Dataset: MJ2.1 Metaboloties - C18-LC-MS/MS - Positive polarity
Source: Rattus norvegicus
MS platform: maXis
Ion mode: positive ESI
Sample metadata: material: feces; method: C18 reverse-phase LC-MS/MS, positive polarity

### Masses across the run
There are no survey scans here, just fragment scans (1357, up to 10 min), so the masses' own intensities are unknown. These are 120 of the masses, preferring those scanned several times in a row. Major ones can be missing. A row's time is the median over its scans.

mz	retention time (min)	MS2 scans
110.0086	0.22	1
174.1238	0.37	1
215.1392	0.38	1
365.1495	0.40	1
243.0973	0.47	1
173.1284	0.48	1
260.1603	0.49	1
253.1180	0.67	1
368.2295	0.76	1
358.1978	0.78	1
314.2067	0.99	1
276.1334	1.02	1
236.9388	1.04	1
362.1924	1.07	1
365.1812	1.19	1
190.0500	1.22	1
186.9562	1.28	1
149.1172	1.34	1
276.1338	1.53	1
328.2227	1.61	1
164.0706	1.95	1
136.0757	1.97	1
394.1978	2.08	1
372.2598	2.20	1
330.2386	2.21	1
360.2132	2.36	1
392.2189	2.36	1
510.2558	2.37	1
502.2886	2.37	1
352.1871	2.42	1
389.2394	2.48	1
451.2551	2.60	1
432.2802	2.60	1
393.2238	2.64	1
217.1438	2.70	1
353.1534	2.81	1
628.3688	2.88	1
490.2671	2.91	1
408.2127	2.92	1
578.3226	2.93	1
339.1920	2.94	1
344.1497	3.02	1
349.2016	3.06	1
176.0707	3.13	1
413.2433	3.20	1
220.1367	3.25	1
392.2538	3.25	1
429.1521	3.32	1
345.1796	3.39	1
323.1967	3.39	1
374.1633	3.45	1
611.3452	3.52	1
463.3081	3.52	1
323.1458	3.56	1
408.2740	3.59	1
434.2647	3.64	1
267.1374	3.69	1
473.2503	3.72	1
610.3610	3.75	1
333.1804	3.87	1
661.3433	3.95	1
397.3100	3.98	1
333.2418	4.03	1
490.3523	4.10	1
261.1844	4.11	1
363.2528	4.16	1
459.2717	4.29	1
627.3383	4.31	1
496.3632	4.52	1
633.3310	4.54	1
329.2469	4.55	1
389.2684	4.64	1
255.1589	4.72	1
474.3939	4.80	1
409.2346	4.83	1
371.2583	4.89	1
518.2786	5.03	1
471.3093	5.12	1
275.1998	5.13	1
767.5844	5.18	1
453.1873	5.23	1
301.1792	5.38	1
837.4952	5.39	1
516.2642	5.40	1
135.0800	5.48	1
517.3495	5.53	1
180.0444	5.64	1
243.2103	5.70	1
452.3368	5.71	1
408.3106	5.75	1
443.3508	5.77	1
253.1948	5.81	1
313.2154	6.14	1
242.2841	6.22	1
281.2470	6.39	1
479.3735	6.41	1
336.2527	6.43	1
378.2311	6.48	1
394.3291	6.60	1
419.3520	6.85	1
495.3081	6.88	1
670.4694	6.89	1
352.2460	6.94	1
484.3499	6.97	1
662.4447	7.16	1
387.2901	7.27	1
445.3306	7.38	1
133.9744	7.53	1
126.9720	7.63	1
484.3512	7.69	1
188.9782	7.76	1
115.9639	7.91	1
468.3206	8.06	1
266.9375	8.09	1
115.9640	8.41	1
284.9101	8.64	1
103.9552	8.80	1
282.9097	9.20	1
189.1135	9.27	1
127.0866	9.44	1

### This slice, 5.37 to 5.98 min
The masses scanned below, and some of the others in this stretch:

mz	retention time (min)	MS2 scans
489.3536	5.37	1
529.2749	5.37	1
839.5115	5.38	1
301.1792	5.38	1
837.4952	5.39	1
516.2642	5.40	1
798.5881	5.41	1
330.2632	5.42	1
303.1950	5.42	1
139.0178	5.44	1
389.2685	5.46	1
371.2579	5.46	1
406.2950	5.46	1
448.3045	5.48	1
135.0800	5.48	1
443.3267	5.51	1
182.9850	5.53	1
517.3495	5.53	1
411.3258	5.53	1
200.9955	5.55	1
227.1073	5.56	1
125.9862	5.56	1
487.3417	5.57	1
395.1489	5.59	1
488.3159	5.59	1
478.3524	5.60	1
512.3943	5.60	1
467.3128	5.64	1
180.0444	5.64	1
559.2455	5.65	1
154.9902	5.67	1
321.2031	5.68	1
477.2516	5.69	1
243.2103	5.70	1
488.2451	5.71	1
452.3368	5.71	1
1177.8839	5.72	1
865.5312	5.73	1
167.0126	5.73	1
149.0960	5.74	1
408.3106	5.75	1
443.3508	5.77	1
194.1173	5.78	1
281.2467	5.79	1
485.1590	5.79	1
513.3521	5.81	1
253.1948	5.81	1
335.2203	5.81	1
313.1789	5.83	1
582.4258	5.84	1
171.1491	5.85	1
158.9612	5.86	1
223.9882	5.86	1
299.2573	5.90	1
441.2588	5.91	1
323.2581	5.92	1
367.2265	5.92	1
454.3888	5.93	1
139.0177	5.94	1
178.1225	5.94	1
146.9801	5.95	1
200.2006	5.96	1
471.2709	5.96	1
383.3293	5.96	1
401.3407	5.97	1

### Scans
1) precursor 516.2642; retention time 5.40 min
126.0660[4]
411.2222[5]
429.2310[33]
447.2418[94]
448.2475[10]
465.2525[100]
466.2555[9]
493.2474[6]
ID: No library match. Ranked ion formulas (unconfirmed): C25H42NO8S+, score 0.10.

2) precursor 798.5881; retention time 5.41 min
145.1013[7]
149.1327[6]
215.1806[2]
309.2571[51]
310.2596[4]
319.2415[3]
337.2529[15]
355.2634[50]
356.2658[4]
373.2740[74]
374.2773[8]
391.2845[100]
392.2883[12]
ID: [2M+NH4]+ of C24H38O4; best candidate, uncertain: 12-Ketolithocholic acid, CC(CCC(=O)O)C1CCC2C3CCC4CC(O)CCC4(C)C3CC(=O)C12C. Class: Steroids and steroid derivatives. This ion alone may not settle the call.
Fragment ions:
- 145.1013 = C11H13+
- 149.1327 = C11H17+
- 309.2571 = C23H33+
- 337.2529 = C24H33O+
- 355.2634 = C24H35O2+
- 373.2740 = C24H37O3+
- 391.2845 = C24H39O4+

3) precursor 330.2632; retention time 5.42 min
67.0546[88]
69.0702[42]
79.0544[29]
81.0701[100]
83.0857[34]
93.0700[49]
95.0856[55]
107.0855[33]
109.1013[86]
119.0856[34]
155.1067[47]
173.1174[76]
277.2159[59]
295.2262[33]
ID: Ion formula C18H36NO4+; adduct and structure open.
Fragment ions:
- 67.0546 = C5H7+
- 69.0702 = C5H9+
- 79.0544 = C6H7+
- 81.0701 = C6H9+
- 83.0857 = C6H11+
- 93.0700 = C7H9+
- 95.0856 = C7H11+
- 107.0855 = C8H11+
- 109.1013 = C8H13+
- 119.0856 = C9H11+
- 155.1067 = C9H15O2+
- 173.1174 = C9H17O3+
- 277.2159 = C18H29O2+ (2 H2O + NH3 lost)
- 295.2262 = C18H31O3+ (H2O + NH3 lost)

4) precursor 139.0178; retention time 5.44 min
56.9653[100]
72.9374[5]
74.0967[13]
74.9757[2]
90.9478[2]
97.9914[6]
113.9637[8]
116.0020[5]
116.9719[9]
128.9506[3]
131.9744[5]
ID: Likely inorganic or metal-containing ion.

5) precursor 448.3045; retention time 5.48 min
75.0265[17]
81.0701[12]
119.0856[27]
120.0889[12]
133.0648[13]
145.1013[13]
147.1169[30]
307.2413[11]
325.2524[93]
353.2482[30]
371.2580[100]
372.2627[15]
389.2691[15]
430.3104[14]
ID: Ion C26H42NO5+, likely [M+NH4]+ of C26H38O5; structure open. Class: Steroids and steroid derivatives.
Fragment ions:
- 81.0701 = C6H9+
- 119.0856 = C9H11+
- 133.0648 = C9H9O+
- 145.1013 = C11H13+
- 147.1169 = C11H15+
- 307.2413 = C23H31+
- 325.2524 = C23H33O+
- 353.2482 = C24H33O2+
- 371.2580 = C24H35O3+ (C2H7NO2 lost)
- 389.2691 = C24H37O4+ (C2H5NO lost)

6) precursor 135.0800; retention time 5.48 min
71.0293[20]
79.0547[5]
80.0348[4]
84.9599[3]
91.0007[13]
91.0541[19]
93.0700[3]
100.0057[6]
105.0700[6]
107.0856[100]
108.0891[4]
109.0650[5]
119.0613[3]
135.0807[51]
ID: Ion C9H11O+, likely [M+H]+ of C9H10O; structure open. Class: Benzene and substituted derivatives. This scan alone may not settle the call.
Fragment ions:
- 79.0547 = C6H7+ (C3H4O lost)
- 91.0541 = C7H7+ (C2H4O lost)
- 105.0700 = C8H9+ (CH2O lost)
- 107.0856 = C8H11+ (CO lost)
- 109.0650 = C7H9O+ (C2H2 lost)
- 135.0807 = C9H11O+ precursor
Ranked candidates for C9H10O [M+H]+:
- 2,4-Dimethylbenzaldehyde, Cc1ccc(C=O)c(C)c1: 0.20
- 3,4-Dimethylbenzaldehyde, Cc1ccc(C=O)cc1C: 0.08
- 3,5-Dimethylbenzaldehyde, Cc1cc(C)cc(C=O)c1: 0.04
- 2,3-Dimethylbenzaldehyde, Cc1cccc(C=O)c1C: 0.03
- something else: 0.65

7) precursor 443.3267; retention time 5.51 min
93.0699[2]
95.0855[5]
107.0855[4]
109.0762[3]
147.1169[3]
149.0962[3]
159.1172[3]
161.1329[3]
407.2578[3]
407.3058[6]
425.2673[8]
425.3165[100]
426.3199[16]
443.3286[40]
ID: Best formula C27H42N2O3 as [M+H]+; not identified further.
Fragment ions:
- 95.0855 = C7H11+
- 407.3058 = C27H39N2O+ (2 H2O lost)
- 425.3165 = C27H41N2O2+ (H2O lost)
- 443.3286 = C27H43N2O3+ precursor

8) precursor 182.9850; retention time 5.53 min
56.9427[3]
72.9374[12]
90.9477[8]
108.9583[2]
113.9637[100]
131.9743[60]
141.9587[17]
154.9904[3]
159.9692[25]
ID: Likely inorganic or metal-containing ion.

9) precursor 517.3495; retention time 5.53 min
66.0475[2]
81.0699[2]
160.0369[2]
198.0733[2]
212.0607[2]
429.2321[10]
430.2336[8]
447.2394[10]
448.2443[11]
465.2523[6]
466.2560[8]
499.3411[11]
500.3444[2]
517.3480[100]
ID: Best ion formula, uncertain: C29H50NaO6+. This scan alone may not settle the call.

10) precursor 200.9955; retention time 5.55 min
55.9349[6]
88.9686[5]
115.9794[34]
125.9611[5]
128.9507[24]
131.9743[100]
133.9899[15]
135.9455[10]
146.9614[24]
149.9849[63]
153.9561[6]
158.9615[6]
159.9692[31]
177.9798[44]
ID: Likely inorganic or metal-containing ion.

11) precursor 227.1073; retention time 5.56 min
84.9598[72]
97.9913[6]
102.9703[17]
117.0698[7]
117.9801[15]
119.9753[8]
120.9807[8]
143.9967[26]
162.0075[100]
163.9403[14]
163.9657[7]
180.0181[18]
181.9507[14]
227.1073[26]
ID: Best ion formula, uncertain: C15H15O2+. This scan alone may not settle the call. Some main peaks are unassigned, so the spectrum may be mixed.

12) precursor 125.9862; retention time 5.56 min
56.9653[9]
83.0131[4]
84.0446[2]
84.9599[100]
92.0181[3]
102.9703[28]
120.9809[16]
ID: Likely calcium adduct ion: CaC3H4NO2+.

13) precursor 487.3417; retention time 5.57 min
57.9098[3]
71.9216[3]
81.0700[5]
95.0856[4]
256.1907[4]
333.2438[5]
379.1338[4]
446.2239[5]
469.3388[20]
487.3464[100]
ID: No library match. No confident formula. Small ions: 95.0856 C7H11+, 81.0700 C6H9+.

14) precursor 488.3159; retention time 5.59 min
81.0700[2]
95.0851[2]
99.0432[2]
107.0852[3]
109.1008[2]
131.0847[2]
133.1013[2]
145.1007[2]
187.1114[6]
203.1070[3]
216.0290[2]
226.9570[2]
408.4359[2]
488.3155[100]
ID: Best ion formula, uncertain: C32H42NO3+. This scan alone may not settle the call.
Fragment ions:
- 81.0700 = C6H9+
- 95.0851 = C7H11+
- 99.0432 = C5H7O2+
- 107.0852 = C8H11+
- 109.1008 = C8H13+
- 131.0847 = C10H11+
- 133.1013 = C10H13+
- 145.1007 = C11H13+
- 187.1114 = C13H15O+
- 203.1070 = C13H15O2+
- 488.3155 = C32H42NO3+ precursor

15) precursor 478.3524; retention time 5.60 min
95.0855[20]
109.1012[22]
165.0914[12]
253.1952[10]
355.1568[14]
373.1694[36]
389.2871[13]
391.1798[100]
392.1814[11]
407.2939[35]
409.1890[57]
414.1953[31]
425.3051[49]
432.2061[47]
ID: Best ion formula, uncertain: C28H48NO5+. This ion alone may not settle the call. Some main peaks are unassigned, so the spectrum may be mixed.

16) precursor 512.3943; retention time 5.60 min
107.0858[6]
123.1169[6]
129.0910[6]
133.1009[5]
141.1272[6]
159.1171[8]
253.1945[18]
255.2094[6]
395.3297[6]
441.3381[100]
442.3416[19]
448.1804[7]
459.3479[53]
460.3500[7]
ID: Ion C29H54NO6+, likely [M+NH4]+ of C29H50O6; structure open. Class: Steroids and steroid derivatives.
Fragment ions:
- 107.0858 = C8H11+
- 123.1169 = C9H15+
- 129.0910 = C7H13O2+
- 133.1009 = C10H13+
- 141.1272 = C9H17O+
- 159.1171 = C12H15+
- 253.1945 = C19H25+
- 395.3297 = C28H43O+
- 441.3381 = C29H45O3+
- 459.3479 = C29H47O4+ (2 H2O + NH3 lost)

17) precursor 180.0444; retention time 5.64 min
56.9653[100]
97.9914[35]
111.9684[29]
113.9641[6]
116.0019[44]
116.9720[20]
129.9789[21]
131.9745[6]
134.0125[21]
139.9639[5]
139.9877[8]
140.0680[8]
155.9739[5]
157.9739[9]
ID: Likely calcium adduct ion: CaC6H10N3O+.

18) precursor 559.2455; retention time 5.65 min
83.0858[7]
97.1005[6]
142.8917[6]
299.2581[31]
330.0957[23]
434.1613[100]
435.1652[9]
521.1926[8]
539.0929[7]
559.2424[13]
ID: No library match. No confident formula. Small ions: 97.1005 C7H13+, 83.0858 C6H11+.

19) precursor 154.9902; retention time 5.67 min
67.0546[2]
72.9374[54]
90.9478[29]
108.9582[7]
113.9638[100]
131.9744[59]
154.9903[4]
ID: Likely inorganic or metal-containing ion.

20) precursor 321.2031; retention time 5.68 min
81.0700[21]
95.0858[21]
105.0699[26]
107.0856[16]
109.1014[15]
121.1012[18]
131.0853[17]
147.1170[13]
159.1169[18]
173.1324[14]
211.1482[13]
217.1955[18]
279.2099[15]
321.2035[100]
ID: Best ion formula, uncertain: C17H30NaO4+. This ion alone may not settle the call.
Fragment ions:
- 81.0700 = C6H9+
- 95.0858 = C7H11+
- 105.0699 = C8H9+
- 107.0856 = C8H11+
- 109.1014 = C8H13+
- 121.1012 = C9H13+
- 131.0853 = C10H11+
- 147.1170 = C11H15+
- 159.1169 = C12H15+
- 173.1324 = C13H17+
- 211.1482 = C16H19+
- 217.1955 = C16H25+
- 321.2035 = C17H30NaO4+ precursor

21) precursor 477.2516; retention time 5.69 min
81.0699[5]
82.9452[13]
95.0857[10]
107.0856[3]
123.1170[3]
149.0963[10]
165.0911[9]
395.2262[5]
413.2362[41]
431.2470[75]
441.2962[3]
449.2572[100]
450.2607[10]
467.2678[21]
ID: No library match. Ranked ion formulas (unconfirmed): C25H38N2O5P+, score 0.51; C32H33N2O2+, score 0.10. The first would be C25H37N2O5P as [M+H]+. Assuming C25H38N2O5P+: peaks explained: 449.2572 C24H38N2O4P+, 431.2470 C24H36N2O3P+, 165.0911 C10H13O2+, 149.0963 C10H13O+, 95.0857 C7H11+, 81.0699 C6H9+. Precursor loses CO to 449.2572, CH2O2 to 431.2470, CH2O2 + H2O to 413.2362.

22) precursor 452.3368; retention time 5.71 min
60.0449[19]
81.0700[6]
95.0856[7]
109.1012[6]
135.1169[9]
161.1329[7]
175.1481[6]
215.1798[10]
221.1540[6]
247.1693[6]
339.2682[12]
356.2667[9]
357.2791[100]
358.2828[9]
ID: Ion C26H46NO5+, likely [M+NH4]+ of C26H42O5; structure open. Class: Steroids and steroid derivatives.
Fragment ions:
- 81.0700 = C6H9+
- 95.0856 = C7H11+
- 109.1012 = C8H13+
- 135.1169 = C10H15+
- 161.1329 = C12H17+
- 175.1481 = C13H19+
- 215.1798 = C16H23+
- 221.1540 = C14H21O2+
- 247.1693 = C16H23O2+
- 339.2682 = C24H35O+
- 357.2791 = C24H37O2+
Ranked candidates for C26H42O5 [M+NH4]+:
- CC(=O)OC1CC2CC(O)CCC2(C)C2CCC3(C)C(C(C)CCC(=O)O)CCC3C12: 0.11
- CC(=O)OC1CCC2(C)C(CCC3C2CC(O)C2(C)C(C(C)CCC(=O)O)CCC32)C1: 0.10
- CC(=O)OC1CCC2(C)C(C1)CC(O)C1C2CCC2(C)C(C(C)CCC(=O)O)CCC12: 0.09
- CC(=O)OC1CC2C(CCC3CC(O)CCC32C)C2CCC(C(C)CCC(=O)O)C12C: 0.05
- something else: 0.65

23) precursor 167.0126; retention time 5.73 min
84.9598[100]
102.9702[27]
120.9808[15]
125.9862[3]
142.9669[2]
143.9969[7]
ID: Likely inorganic or metal-containing ion.

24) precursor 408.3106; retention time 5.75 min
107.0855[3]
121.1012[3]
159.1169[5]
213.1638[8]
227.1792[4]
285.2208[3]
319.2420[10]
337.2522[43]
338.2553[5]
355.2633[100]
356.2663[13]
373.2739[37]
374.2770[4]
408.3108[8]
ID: [M+NH4]+ of C24H38O4; a weak lead is 7alpha-hydroxy-3-oxo-5beta-cholan-24-oate, CC(CCC(=O)O)C1CCC2C3C(O)CC4CC(=O)CCC4(C)C3CCC12C or something close to it. Class: Steroids and steroid derivatives.
Fragment ions:
- 159.1169 = C12H15+
- 213.1638 = C16H21+
- 319.2420 = C24H31+
- 337.2522 = C24H33O+
- 355.2633 = C24H35O2+ (2 H2O + NH3 lost)
- 373.2739 = C24H37O3+ (H2O + NH3 lost)
- 408.3108 = C24H42NO4+ precursor

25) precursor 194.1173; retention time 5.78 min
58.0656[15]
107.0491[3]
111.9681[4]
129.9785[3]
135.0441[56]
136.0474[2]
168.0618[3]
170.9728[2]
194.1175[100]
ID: [M]+ of C11H16NO2; best candidate, uncertain: (4-carboxyphenyl)methyl-trimethylazanium, C[N+](C)(C)Cc1ccc(C(=O)O)cc1.
Fragment ions:
- 58.0656 = C3H8N+
- 107.0491 = C7H7O+ (C4H9NO lost)
- 135.0441 = C8H7O2+ (C3H9N lost)
- 194.1175 = C11H16NO2+ precursor
Ranked candidates for C11H16NO2 [M]+:
- (4-carboxyphenyl)methyl-trimethylazanium, C[N+](C)(C)Cc1ccc(C(=O)O)cc1: 0.58
- (3-carboxyphenyl)methyl-trimethylazanium, C[N+](C)(C)Cc1cccc(C(=O)O)c1: 0.06
- something else: 0.36

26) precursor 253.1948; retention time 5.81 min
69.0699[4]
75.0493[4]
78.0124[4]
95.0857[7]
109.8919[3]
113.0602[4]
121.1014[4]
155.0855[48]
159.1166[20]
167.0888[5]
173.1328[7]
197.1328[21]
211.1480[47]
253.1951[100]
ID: Ion formula C19H25+; adduct and structure open. May be an in-source fragment.
Fragment ions:
- 69.0699 = C5H9+
- 95.0857 = C7H11+
- 121.1014 = C9H13+
- 155.0855 = C12H11+ (C7H14 lost)
- 159.1166 = C12H15+ (C7H10 lost)
- 173.1328 = C13H17+ (C6H8 lost)
- 197.1328 = C15H17+ (C4H8 lost)
- 211.1480 = C16H19+ (C3H6 lost)
- 253.1951 = C19H25+ precursor

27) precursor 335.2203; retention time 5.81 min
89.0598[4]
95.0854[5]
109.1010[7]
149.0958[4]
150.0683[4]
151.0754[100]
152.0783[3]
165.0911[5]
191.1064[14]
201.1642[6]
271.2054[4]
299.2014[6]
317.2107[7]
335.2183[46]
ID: [M+H]+ of C20H30O4; best candidate, uncertain: 7'-Carboxy-gamma-chromanol, Cc1c(O)cc2c(c1C)OC(C)(CCCC(C)CCC(=O)O)CC2. Class: Benzopyrans.
Fragment ions:
- 95.0854 = C7H11+
- 109.1010 = C8H13+
- 151.0754 = C9H11O2+
- 165.0911 = C10H13O2+
- 191.1064 = C12H15O2+
- 201.1642 = C15H21+
- 271.2054 = C19H27O+ (CH2O2 + H2O lost)
- 299.2014 = C20H27O2+ (2 H2O lost)
- 317.2107 = C20H29O3+ (H2O lost)
- 335.2183 = C20H31O4+ precursor
Ranked candidates for C20H30O4 [M+H]+:
- 7'-Carboxy-gamma-chromanol, Cc1c(O)cc2c(c1C)OC(C)(CCCC(C)CCC(=O)O)CC2: 0.52
- CC(=O)C(C)CCCC(C)(O)CCC1=C(C)C(=O)C(C)=C(C)C1=O: 0.03
- something else: 0.45

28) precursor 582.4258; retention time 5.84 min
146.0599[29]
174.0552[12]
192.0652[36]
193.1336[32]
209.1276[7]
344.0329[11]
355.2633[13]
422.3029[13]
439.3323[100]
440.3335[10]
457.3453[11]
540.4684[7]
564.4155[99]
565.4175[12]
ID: Best ion formula, uncertain: C35H56N3O4+.
Fragment ions:
- 146.0599 = C9H8NO+
- 174.0552 = C10H8NO2+
- 192.0652 = C10H10NO3+
- 193.1336 = C11H17N2O+
- 209.1276 = C11H17N2O2+
- 355.2633 = C24H35O2+
- 422.3029 = C23H40N3O4+
- 439.3323 = C28H43N2O2+
- 457.3453 = C33H45O+
- 564.4155 = C35H54N3O3+ (H2O lost)

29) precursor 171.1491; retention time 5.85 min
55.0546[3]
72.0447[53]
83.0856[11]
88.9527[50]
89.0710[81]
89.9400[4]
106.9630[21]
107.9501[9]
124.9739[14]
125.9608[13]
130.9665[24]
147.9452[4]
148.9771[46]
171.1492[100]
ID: Ion C9H19N2O+, likely [M+H]+ of C9H18N2O; structure open.

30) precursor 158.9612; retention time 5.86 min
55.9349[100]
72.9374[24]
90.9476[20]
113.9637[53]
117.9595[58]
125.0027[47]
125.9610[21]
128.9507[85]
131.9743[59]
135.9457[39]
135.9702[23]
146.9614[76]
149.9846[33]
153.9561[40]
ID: Likely inorganic or metal-containing ion.

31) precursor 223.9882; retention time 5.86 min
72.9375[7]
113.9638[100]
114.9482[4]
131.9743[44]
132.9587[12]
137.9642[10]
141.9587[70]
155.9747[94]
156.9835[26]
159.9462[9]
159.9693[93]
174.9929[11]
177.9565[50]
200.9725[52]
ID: Likely inorganic or metal-containing ion.

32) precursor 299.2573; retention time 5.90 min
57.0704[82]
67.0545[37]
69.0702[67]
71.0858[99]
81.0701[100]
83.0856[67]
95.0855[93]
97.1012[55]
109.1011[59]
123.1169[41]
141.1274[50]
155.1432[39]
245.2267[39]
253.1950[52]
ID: Ion formula C18H35O3+; adduct and structure open. Class: Fatty Acyls.
Fragment ions:
- 57.0704 = C4H9+
- 67.0545 = C5H7+
- 69.0702 = C5H9+
- 71.0858 = C5H11+
- 81.0701 = C6H9+
- 83.0856 = C6H11+
- 95.0855 = C7H11+
- 97.1012 = C7H13+
- 109.1011 = C8H13+
- 123.1169 = C9H15+
- 141.1274 = C9H17O+
- 155.1432 = C10H19O+
- 245.2267 = C18H29+ (3 H2O lost)

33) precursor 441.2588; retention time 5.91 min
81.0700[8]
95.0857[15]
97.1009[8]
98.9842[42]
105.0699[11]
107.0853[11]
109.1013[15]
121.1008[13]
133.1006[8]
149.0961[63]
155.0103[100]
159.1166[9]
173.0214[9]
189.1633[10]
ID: Tentatively the lipid LPG O-14:1 (C20H41O8P, [M+H]+). This scan alone may not settle the call.
Fragment ions:
- 81.0700 = C6H9+
- 95.0857 = C7H11+
- 97.1009 = C7H13+
- 98.9842 = H4O4P+
- 105.0699 = C8H9+
- 107.0853 = C8H11+
- 109.1013 = C8H13+
- 121.1008 = C9H13+
- 133.1006 = C10H13+
- 149.0961 = C10H13O+
- 155.0103 = C3H8O5P+
- 159.1166 = C12H15+
- 173.0214 = C3H10O6P+
- 189.1633 = C14H21+

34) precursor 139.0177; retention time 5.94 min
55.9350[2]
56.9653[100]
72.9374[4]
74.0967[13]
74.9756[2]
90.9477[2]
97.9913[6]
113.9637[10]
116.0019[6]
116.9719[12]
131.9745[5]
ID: Likely inorganic or metal-containing ion.

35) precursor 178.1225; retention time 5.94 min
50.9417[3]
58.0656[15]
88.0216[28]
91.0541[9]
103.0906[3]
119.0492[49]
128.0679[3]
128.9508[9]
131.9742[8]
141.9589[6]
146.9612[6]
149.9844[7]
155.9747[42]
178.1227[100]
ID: Ion formula C11H16NO+; adduct and structure open.

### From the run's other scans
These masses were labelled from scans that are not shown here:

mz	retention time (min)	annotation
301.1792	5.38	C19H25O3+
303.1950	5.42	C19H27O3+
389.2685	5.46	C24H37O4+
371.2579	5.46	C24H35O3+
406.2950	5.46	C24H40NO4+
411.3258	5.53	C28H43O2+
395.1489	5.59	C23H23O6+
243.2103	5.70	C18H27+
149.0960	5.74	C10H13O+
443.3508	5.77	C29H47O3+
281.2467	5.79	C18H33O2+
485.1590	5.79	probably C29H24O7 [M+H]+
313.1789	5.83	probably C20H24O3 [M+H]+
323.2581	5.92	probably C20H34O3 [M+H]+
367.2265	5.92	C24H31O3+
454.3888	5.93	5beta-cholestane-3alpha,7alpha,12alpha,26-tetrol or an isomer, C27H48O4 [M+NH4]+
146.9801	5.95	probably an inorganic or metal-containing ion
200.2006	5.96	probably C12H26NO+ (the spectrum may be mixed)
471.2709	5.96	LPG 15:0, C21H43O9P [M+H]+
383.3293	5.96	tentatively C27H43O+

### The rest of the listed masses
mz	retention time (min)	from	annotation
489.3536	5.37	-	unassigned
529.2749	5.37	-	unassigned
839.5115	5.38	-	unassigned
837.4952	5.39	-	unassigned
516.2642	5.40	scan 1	unassigned
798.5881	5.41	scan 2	tentatively 12-Ketolithocholic acid, C24H38O4 [2M+NH4]+
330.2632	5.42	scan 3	C18H36NO4+
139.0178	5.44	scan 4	probably an inorganic or metal-containing ion
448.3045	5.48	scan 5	probably C26H38O5 [M+NH4]+
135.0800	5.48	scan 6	probably C9H10O [M+H]+
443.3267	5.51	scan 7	probably C27H42N2O3 [M+H]+
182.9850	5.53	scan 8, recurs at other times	probably an inorganic or metal-containing ion (perhaps background, or a peak's tail)
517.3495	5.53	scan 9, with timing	probably [M+Na]+ of the molecule that gives 512.3943 (C29H50O6)
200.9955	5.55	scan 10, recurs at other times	probably an inorganic or metal-containing ion (perhaps background, or a peak's tail)
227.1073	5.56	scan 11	tentatively C15H15O2+ (the spectrum may be mixed)
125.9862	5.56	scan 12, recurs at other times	probably a calcium adduct ion (perhaps background, or a peak's tail)
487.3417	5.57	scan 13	unassigned
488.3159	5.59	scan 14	tentatively C32H42NO3+
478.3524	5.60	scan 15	tentatively C28H48NO5+ (the spectrum may be mixed)
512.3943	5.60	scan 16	probably C29H50O6 [M+NH4]+
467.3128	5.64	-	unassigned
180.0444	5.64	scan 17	probably a calcium adduct ion
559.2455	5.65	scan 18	unassigned
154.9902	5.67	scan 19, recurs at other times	probably an inorganic or metal-containing ion (perhaps background, or a peak's tail)
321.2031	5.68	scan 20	tentatively C17H30NaO4+
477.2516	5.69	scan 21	unassigned
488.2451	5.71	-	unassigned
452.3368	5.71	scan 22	probably C26H42O5 [M+NH4]+
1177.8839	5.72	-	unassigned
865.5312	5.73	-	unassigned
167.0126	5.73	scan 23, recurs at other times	probably an inorganic or metal-containing ion (perhaps background, or a peak's tail)
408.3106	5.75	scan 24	tentatively 7alpha-hydroxy-3-oxo-5beta-cholan-24-oate or an isomer, C24H38O4 [M+NH4]+
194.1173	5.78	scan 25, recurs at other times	tentatively (4-carboxyphenyl)methyl-trimethylazanium, C11H16NO2 [M]+, usually a lab contaminant (perhaps background, or a peak's tail)
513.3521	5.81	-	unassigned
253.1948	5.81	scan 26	C19H25+
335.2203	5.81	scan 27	tentatively 7'-Carboxy-gamma-chromanol, C20H30O4 [M+H]+
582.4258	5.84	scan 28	tentatively C35H56N3O4+
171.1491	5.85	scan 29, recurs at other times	probably C9H18N2O [M+H]+ (perhaps background, or a peak's tail)
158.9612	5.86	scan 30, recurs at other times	probably an inorganic or metal-containing ion (perhaps background, or a peak's tail)
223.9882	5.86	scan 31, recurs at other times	probably an inorganic or metal-containing ion (perhaps background, or a peak's tail)
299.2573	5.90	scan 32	C18H35O3+
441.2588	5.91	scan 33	tentatively LPG O-14:1, C20H41O8P [M+H]+
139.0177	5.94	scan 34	probably an inorganic or metal-containing ion
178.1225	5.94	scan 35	probably C11H16NO+
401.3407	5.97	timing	probably [M+H-2H2O]+ of the molecule that gives 454.3888 (C27H48O4)

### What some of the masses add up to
- At 5.60 min, 2 masses probably come from one molecule, C29H50O6: 512.3943 [M+NH4]+ and 517.3495 [M+Na]+.
- At 5.93 min, 2 masses probably come from one molecule, 5beta-cholestane-3alpha,7alpha,12alpha,26-tetrol or an isomer (C27H48O4): 454.3888 [M+NH4]+ and 401.3407 [M+H-2H2O]+.